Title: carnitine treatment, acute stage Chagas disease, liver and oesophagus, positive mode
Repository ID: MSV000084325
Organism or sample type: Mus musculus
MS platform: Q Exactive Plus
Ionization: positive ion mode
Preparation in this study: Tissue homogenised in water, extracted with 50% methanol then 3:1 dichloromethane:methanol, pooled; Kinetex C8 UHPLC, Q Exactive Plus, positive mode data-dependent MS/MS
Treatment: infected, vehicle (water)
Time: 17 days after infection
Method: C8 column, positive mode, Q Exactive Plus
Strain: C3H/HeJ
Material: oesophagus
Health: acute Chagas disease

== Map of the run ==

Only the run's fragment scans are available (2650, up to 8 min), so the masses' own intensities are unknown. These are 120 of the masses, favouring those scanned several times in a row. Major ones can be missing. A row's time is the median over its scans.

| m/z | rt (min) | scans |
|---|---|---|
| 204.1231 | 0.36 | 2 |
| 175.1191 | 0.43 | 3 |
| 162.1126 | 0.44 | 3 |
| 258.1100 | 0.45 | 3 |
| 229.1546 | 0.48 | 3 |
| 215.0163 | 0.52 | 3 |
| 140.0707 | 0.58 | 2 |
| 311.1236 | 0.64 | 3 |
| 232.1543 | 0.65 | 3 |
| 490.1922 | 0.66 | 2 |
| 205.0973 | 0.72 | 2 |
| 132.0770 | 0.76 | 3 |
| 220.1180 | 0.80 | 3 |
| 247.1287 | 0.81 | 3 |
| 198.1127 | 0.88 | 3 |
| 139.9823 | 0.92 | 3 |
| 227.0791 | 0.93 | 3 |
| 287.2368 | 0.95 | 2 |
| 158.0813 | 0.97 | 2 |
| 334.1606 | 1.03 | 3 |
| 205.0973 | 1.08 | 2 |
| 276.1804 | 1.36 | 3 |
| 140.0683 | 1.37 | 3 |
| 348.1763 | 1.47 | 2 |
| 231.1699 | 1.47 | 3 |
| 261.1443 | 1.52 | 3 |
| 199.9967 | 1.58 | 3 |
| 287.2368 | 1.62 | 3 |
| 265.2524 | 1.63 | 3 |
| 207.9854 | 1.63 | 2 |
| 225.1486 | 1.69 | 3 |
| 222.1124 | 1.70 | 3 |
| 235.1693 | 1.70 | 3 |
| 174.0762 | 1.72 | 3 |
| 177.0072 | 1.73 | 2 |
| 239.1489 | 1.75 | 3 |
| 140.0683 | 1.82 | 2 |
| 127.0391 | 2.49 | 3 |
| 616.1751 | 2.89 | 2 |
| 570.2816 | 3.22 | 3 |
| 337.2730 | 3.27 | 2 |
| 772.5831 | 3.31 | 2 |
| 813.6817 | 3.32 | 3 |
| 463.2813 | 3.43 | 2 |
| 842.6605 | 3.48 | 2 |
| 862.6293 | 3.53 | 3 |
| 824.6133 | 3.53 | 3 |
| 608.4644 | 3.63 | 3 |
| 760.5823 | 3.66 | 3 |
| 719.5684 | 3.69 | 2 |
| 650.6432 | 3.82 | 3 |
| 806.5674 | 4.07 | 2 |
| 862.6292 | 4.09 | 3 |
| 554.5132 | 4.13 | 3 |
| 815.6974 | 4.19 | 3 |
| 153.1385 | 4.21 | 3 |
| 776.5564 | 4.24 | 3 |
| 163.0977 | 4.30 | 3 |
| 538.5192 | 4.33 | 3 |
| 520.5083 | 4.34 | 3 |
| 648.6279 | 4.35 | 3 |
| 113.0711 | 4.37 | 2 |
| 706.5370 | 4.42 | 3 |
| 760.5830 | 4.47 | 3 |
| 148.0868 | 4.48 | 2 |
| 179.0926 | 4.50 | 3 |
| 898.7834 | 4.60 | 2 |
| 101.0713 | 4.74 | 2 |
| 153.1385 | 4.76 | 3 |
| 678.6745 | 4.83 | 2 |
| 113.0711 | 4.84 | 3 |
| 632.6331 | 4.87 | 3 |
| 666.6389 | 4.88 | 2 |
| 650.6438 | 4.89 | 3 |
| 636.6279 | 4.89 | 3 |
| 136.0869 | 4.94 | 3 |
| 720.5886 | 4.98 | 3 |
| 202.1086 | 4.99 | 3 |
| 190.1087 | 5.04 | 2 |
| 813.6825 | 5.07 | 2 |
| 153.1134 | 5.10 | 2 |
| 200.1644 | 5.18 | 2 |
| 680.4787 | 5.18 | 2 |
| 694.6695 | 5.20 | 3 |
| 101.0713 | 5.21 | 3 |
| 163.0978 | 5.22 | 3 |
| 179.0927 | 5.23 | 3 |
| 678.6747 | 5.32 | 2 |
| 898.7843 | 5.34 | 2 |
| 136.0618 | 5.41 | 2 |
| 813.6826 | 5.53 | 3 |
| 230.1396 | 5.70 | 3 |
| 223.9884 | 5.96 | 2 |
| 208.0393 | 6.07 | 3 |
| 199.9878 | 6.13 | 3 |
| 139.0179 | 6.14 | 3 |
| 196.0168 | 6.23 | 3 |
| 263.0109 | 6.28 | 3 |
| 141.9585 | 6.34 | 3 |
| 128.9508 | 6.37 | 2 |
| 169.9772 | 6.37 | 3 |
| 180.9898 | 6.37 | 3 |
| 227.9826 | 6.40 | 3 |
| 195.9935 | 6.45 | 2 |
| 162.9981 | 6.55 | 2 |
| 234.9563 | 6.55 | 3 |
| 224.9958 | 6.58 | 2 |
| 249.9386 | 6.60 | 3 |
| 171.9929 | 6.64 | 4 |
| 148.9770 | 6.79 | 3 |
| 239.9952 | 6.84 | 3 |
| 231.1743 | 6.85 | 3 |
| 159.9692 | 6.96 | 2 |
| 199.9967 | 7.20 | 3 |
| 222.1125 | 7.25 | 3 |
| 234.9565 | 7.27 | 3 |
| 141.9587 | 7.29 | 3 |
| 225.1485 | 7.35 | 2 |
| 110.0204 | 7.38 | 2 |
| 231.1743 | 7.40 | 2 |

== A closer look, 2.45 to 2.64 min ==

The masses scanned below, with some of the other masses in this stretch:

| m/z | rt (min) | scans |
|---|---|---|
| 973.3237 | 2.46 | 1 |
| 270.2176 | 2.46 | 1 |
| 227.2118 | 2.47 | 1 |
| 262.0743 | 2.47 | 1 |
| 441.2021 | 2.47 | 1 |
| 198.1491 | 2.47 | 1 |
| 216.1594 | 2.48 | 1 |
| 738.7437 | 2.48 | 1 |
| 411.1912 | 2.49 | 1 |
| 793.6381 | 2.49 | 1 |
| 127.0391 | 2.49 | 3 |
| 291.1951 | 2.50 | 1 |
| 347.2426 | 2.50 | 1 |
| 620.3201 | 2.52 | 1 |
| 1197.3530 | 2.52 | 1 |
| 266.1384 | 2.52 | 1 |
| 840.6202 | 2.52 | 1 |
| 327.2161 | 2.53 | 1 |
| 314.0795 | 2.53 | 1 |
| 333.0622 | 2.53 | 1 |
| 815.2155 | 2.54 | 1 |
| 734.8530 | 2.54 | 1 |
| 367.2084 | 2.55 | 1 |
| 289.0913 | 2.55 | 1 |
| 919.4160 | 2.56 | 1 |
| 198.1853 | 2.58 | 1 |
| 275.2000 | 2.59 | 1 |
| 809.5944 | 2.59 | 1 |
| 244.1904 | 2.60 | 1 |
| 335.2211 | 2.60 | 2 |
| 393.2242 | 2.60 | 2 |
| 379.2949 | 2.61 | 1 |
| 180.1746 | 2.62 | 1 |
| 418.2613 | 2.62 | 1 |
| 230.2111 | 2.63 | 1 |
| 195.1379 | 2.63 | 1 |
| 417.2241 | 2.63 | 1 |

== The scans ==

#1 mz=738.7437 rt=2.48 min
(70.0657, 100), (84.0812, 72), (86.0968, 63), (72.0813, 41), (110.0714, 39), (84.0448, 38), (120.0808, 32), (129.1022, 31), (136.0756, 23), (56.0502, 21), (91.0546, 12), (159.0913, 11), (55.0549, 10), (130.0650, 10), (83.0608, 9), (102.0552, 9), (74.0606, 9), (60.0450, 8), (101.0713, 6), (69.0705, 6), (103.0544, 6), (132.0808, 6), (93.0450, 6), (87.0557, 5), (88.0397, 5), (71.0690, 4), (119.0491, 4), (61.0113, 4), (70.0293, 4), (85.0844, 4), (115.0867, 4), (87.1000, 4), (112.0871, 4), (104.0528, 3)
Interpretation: Low-mass fragments fit 110.0714 C5H8N3+, 86.0968 C5H12N+, 84.0812 C5H10N+, 72.0813 C4H10N+, 70.0657 C4H8N+. Commonly read as 110.0714 (histidine immonium), 86.0968 (leucine or isoleucine immonium), 84.0812 (lysine or pipecolate immonium), though other structures fit. Formula candidates: C46H96N3O3+ 0.12.

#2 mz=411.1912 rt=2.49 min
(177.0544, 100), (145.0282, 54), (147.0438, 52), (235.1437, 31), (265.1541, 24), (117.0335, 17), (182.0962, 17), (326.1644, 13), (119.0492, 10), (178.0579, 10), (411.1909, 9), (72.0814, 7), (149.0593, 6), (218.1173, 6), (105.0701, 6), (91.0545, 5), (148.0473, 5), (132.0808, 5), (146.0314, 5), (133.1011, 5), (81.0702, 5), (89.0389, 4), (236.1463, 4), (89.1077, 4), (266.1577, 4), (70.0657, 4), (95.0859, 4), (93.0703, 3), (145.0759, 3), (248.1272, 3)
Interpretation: [M+H]+ of C23H26N2O5, probably COc1cc(C=CC(=O)NCCCCNC(=O)C=Cc2ccc(O)cc2)ccc1O. Class: Cinnamic acids and derivatives.
Ranked candidates for C23H26N2O5 [M+H]+:
  COc1cc(C=CC(=O)NCCCCNC(=O)C=Cc2ccc(O)cc2)ccc1O: 0.71
  Coumaroyl feruloylputrescine, COc1cc(C=CC(=O)N(CCCCN)C(=O)C=Cc2ccc(O)cc2)ccc1O: 0.04
  other: 0.25

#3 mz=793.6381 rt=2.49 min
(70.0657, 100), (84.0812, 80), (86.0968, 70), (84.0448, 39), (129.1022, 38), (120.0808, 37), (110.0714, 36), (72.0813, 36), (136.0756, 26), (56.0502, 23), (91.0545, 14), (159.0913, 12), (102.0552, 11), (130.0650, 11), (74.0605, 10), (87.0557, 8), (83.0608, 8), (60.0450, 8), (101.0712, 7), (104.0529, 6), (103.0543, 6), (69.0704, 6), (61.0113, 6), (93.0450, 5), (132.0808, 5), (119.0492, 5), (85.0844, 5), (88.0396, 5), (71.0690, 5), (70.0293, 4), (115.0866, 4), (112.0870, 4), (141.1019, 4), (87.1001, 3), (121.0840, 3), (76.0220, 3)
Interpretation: Low-mass fragments fit 120.0808 C8H10N+, 86.0968 C5H12N+, 84.0812 C5H10N+, 84.0448 C4H6NO+, 70.0657 C4H8N+. Commonly read as 120.0808 (phenylalanine immonium), 86.0968 (leucine or isoleucine immonium), 84.0812 (lysine or pipecolate immonium), though other structures fit.

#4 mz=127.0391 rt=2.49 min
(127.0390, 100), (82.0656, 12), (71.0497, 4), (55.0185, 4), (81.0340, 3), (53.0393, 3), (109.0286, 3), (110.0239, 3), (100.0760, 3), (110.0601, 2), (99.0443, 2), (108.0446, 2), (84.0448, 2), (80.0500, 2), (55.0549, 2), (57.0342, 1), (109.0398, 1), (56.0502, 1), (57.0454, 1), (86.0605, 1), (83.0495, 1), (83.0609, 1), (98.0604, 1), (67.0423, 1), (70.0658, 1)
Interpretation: Precursor loses H2O to 109.0286, CO to 99.0443, CH2O2 to 81.0340, C2H2O3 to 53.0393. Best ion formula, uncertain: C6H7O3+.

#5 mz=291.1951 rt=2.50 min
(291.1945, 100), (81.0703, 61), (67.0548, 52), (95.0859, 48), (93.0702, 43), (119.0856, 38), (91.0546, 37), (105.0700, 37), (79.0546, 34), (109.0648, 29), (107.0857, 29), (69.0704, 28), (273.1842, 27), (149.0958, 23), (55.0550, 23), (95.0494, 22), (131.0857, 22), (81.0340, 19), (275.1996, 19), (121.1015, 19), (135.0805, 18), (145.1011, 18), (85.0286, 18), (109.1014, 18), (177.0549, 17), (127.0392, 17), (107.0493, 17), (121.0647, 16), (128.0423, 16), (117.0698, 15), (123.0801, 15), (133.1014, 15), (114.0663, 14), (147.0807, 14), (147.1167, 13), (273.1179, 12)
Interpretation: The ion is C18H27O3+.

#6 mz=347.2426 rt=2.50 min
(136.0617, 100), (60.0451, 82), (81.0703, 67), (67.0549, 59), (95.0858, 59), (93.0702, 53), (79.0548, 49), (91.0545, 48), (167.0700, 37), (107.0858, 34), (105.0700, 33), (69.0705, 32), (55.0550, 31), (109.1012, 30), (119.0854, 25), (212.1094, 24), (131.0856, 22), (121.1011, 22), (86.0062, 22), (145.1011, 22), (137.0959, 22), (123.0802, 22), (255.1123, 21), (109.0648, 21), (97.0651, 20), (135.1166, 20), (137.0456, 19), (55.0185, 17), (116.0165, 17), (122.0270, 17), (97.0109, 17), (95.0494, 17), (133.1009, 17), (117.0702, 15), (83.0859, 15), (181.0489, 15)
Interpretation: Low-mass fragments fit 95.0858 C7H11+, 93.0702 C7H9+, 81.0703 C6H9+, 67.0549 C5H7+, 60.0451 C2H6NO+.

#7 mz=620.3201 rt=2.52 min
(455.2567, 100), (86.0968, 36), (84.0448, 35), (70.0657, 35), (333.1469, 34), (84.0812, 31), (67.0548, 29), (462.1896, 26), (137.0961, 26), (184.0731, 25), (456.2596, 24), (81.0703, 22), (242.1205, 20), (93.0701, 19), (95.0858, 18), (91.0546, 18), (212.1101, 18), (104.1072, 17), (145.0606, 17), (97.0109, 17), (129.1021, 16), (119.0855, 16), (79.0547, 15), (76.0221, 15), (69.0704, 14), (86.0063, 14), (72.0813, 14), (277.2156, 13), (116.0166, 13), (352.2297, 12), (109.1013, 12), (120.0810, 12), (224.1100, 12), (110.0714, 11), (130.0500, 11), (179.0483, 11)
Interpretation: Best ion formula, uncertain: C28H50N3O10S+. This ion alone may not settle the call.

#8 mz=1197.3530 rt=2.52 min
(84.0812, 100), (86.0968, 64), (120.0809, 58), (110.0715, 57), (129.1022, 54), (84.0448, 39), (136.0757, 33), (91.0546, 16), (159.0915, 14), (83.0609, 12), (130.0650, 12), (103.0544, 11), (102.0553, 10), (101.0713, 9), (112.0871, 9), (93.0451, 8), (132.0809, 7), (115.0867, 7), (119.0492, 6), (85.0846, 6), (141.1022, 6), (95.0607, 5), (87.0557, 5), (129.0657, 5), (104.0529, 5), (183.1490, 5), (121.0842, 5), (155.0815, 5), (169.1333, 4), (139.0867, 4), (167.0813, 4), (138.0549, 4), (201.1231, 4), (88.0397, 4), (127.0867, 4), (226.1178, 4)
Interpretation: Low-mass fragments fit 120.0809 C8H10N+, 110.0715 C5H8N3+, 86.0968 C5H12N+, 84.0812 C5H10N+, 84.0448 C4H6NO+. Commonly read as 120.0809 (phenylalanine immonium), 110.0715 (histidine immonium), 86.0968 (leucine or isoleucine immonium), though other structures fit.

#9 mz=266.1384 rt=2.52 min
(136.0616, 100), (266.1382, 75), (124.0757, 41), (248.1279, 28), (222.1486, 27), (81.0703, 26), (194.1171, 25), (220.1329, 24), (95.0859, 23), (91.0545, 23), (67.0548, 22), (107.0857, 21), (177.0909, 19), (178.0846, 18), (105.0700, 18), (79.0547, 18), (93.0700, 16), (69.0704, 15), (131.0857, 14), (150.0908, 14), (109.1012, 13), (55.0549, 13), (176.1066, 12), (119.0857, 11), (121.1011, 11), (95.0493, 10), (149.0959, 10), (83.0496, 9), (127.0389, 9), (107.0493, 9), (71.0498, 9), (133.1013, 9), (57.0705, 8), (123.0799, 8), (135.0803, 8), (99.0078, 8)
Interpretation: Precursor loses H2O to 248.1279, CO2 to 222.1486, CH2O2 to 220.1329. Best ion formula, uncertain: C14H20NO4+.

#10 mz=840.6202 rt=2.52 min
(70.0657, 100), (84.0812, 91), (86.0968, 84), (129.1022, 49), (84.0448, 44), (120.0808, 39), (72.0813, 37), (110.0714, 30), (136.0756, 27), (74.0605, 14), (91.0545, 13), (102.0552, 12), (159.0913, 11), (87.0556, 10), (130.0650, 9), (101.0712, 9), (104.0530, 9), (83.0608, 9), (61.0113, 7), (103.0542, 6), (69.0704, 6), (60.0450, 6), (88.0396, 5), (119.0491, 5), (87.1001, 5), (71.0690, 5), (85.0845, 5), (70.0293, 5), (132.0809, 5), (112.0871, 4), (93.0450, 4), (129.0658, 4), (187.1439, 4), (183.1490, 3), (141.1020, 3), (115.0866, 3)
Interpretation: Low-mass fragments fit 120.0808 C8H10N+, 86.0968 C5H12N+, 84.0812 C5H10N+, 84.0448 C4H6NO+, 70.0657 C4H8N+. Commonly read as 120.0808 (phenylalanine immonium), 86.0968 (leucine or isoleucine immonium), 84.0812 (lysine or pipecolate immonium), though other structures fit.

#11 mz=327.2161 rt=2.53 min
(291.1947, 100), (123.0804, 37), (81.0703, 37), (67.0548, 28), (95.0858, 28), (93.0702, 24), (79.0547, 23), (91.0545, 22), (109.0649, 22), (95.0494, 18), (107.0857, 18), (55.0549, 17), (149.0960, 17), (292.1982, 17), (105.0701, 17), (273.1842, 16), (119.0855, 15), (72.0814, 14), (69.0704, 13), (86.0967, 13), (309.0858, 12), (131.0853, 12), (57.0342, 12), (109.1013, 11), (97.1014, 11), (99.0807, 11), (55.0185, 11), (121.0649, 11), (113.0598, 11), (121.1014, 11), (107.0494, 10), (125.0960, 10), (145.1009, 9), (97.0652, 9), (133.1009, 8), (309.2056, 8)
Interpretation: Low-mass fragments fit 95.0858 C7H11+, 93.0702 C7H9+, 81.0703 C6H9+, 79.0547 C6H7+, 67.0548 C5H7+.

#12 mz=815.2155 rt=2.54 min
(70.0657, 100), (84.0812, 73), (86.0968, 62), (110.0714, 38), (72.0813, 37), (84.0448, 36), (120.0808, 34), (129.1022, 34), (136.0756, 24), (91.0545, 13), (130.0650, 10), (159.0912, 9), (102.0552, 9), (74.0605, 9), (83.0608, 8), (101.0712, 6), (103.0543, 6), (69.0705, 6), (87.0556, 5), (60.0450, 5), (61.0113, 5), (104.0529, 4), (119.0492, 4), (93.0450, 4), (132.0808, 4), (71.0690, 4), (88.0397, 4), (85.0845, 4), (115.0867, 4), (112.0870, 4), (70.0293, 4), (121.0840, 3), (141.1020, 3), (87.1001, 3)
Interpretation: Low-mass fragments fit 110.0714 C5H8N3+, 86.0968 C5H12N+, 84.0812 C5H10N+, 72.0813 C4H10N+, 70.0657 C4H8N+. Commonly read as 110.0714 (histidine immonium), 86.0968 (leucine or isoleucine immonium), 84.0812 (lysine or pipecolate immonium), though other structures fit.

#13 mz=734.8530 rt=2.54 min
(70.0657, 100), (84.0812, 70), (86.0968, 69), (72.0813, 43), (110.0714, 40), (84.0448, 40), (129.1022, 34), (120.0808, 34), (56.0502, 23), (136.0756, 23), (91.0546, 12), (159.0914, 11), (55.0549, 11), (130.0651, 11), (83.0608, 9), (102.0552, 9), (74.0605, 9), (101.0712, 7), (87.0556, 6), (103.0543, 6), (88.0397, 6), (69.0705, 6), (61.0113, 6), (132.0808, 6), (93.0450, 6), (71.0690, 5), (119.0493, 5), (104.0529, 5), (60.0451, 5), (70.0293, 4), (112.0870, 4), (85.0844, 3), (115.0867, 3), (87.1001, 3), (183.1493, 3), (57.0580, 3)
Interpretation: Low-mass fragments fit 110.0714 C5H8N3+, 86.0968 C5H12N+, 84.0812 C5H10N+, 72.0813 C4H10N+, 70.0657 C4H8N+. Commonly read as 110.0714 (histidine immonium), 86.0968 (leucine or isoleucine immonium), 84.0812 (lysine or pipecolate immonium), though other structures fit.

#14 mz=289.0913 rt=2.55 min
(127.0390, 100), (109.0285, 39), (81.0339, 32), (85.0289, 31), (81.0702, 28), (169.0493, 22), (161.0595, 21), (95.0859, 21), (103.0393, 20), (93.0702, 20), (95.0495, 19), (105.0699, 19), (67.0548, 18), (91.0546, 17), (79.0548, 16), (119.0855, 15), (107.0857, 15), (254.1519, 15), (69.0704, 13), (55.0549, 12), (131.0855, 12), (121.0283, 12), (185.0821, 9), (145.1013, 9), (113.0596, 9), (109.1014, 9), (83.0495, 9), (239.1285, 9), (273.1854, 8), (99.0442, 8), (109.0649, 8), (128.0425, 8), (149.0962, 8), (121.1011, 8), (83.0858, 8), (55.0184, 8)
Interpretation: The ion is C12H17O8+.

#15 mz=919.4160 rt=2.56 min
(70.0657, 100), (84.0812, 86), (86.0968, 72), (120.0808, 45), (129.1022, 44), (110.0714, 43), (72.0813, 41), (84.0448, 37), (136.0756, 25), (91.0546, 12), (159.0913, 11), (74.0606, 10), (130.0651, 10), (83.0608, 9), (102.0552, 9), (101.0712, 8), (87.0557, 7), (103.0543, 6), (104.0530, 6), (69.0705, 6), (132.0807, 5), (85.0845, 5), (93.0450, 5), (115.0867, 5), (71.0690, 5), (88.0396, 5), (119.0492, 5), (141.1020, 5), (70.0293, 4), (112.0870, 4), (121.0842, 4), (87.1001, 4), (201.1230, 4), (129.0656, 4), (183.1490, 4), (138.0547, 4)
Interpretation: Low-mass fragments fit 120.0808 C8H10N+, 110.0714 C5H8N3+, 86.0968 C5H12N+, 84.0812 C5H10N+, 70.0657 C4H8N+. Commonly read as 120.0808 (phenylalanine immonium), 110.0714 (histidine immonium), 86.0968 (leucine or isoleucine immonium), though other structures fit.

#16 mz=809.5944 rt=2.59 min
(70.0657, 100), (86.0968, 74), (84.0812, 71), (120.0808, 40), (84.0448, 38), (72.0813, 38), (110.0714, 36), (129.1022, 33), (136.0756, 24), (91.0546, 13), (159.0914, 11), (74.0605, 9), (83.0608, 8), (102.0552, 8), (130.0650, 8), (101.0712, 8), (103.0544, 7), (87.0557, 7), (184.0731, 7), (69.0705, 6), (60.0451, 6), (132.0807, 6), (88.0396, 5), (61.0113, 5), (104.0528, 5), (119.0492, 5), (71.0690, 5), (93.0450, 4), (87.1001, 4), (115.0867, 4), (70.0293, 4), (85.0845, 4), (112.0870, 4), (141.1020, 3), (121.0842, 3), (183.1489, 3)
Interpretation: Low-mass fragments fit 120.0808 C8H10N+, 86.0968 C5H12N+, 84.0812 C5H10N+, 84.0448 C4H6NO+, 70.0657 C4H8N+. Commonly read as 120.0808 (phenylalanine immonium), 84.0812 (lysine or pipecolate immonium), 84.0448 (glutamate or glutamine fragment), though other structures fit.

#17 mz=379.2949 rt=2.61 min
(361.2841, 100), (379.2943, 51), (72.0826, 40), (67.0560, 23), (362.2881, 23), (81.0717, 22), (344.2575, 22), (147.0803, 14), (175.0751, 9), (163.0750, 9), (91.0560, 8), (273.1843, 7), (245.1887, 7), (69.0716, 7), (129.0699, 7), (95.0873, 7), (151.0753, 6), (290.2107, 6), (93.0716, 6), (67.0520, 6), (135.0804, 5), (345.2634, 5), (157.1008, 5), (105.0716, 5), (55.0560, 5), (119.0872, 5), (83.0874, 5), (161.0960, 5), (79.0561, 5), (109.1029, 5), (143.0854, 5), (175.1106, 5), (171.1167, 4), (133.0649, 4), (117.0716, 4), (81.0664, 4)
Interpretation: Best ion formula, uncertain: C22H39N2O3+. A better scan would help confirm this.

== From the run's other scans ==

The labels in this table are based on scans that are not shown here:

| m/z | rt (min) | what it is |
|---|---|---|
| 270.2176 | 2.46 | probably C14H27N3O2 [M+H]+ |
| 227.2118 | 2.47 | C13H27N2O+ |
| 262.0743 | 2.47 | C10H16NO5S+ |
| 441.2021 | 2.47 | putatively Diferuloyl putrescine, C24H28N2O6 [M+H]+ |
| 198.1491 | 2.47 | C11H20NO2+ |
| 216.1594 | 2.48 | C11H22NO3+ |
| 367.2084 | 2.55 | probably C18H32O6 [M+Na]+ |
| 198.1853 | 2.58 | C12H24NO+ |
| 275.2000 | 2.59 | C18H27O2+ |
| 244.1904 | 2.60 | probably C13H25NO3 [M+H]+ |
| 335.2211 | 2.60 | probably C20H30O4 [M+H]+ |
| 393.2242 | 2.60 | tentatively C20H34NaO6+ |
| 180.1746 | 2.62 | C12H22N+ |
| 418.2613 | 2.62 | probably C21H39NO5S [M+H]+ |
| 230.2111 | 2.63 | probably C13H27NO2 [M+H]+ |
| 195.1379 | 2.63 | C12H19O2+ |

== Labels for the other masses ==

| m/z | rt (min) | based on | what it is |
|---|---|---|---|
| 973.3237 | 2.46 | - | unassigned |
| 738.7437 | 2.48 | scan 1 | unassigned |
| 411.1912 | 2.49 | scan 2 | likely COc1cc(C=CC(=O)NCCCCNC(=O)C=Cc2ccc(O)cc2)ccc1O, C23H26N2O5 [M+H]+ |
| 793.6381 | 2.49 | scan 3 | unassigned |
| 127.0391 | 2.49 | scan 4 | tentatively C6H7O3+ |
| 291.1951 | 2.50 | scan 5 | C18H27O3+ |
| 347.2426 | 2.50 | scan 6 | unassigned |
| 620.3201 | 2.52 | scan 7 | tentatively C28H50N3O10S+ |
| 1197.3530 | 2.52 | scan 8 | unassigned |
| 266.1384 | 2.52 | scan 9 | tentatively C14H20NO4+ |
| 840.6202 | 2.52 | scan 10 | unassigned |
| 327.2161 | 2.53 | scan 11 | unassigned |
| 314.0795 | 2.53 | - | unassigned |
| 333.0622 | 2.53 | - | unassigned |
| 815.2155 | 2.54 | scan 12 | unassigned |
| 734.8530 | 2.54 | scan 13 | unassigned |
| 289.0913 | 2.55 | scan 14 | C12H17O8+ |
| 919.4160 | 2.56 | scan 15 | unassigned |
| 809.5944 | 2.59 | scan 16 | unassigned |
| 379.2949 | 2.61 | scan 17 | tentatively C22H39N2O3+ |
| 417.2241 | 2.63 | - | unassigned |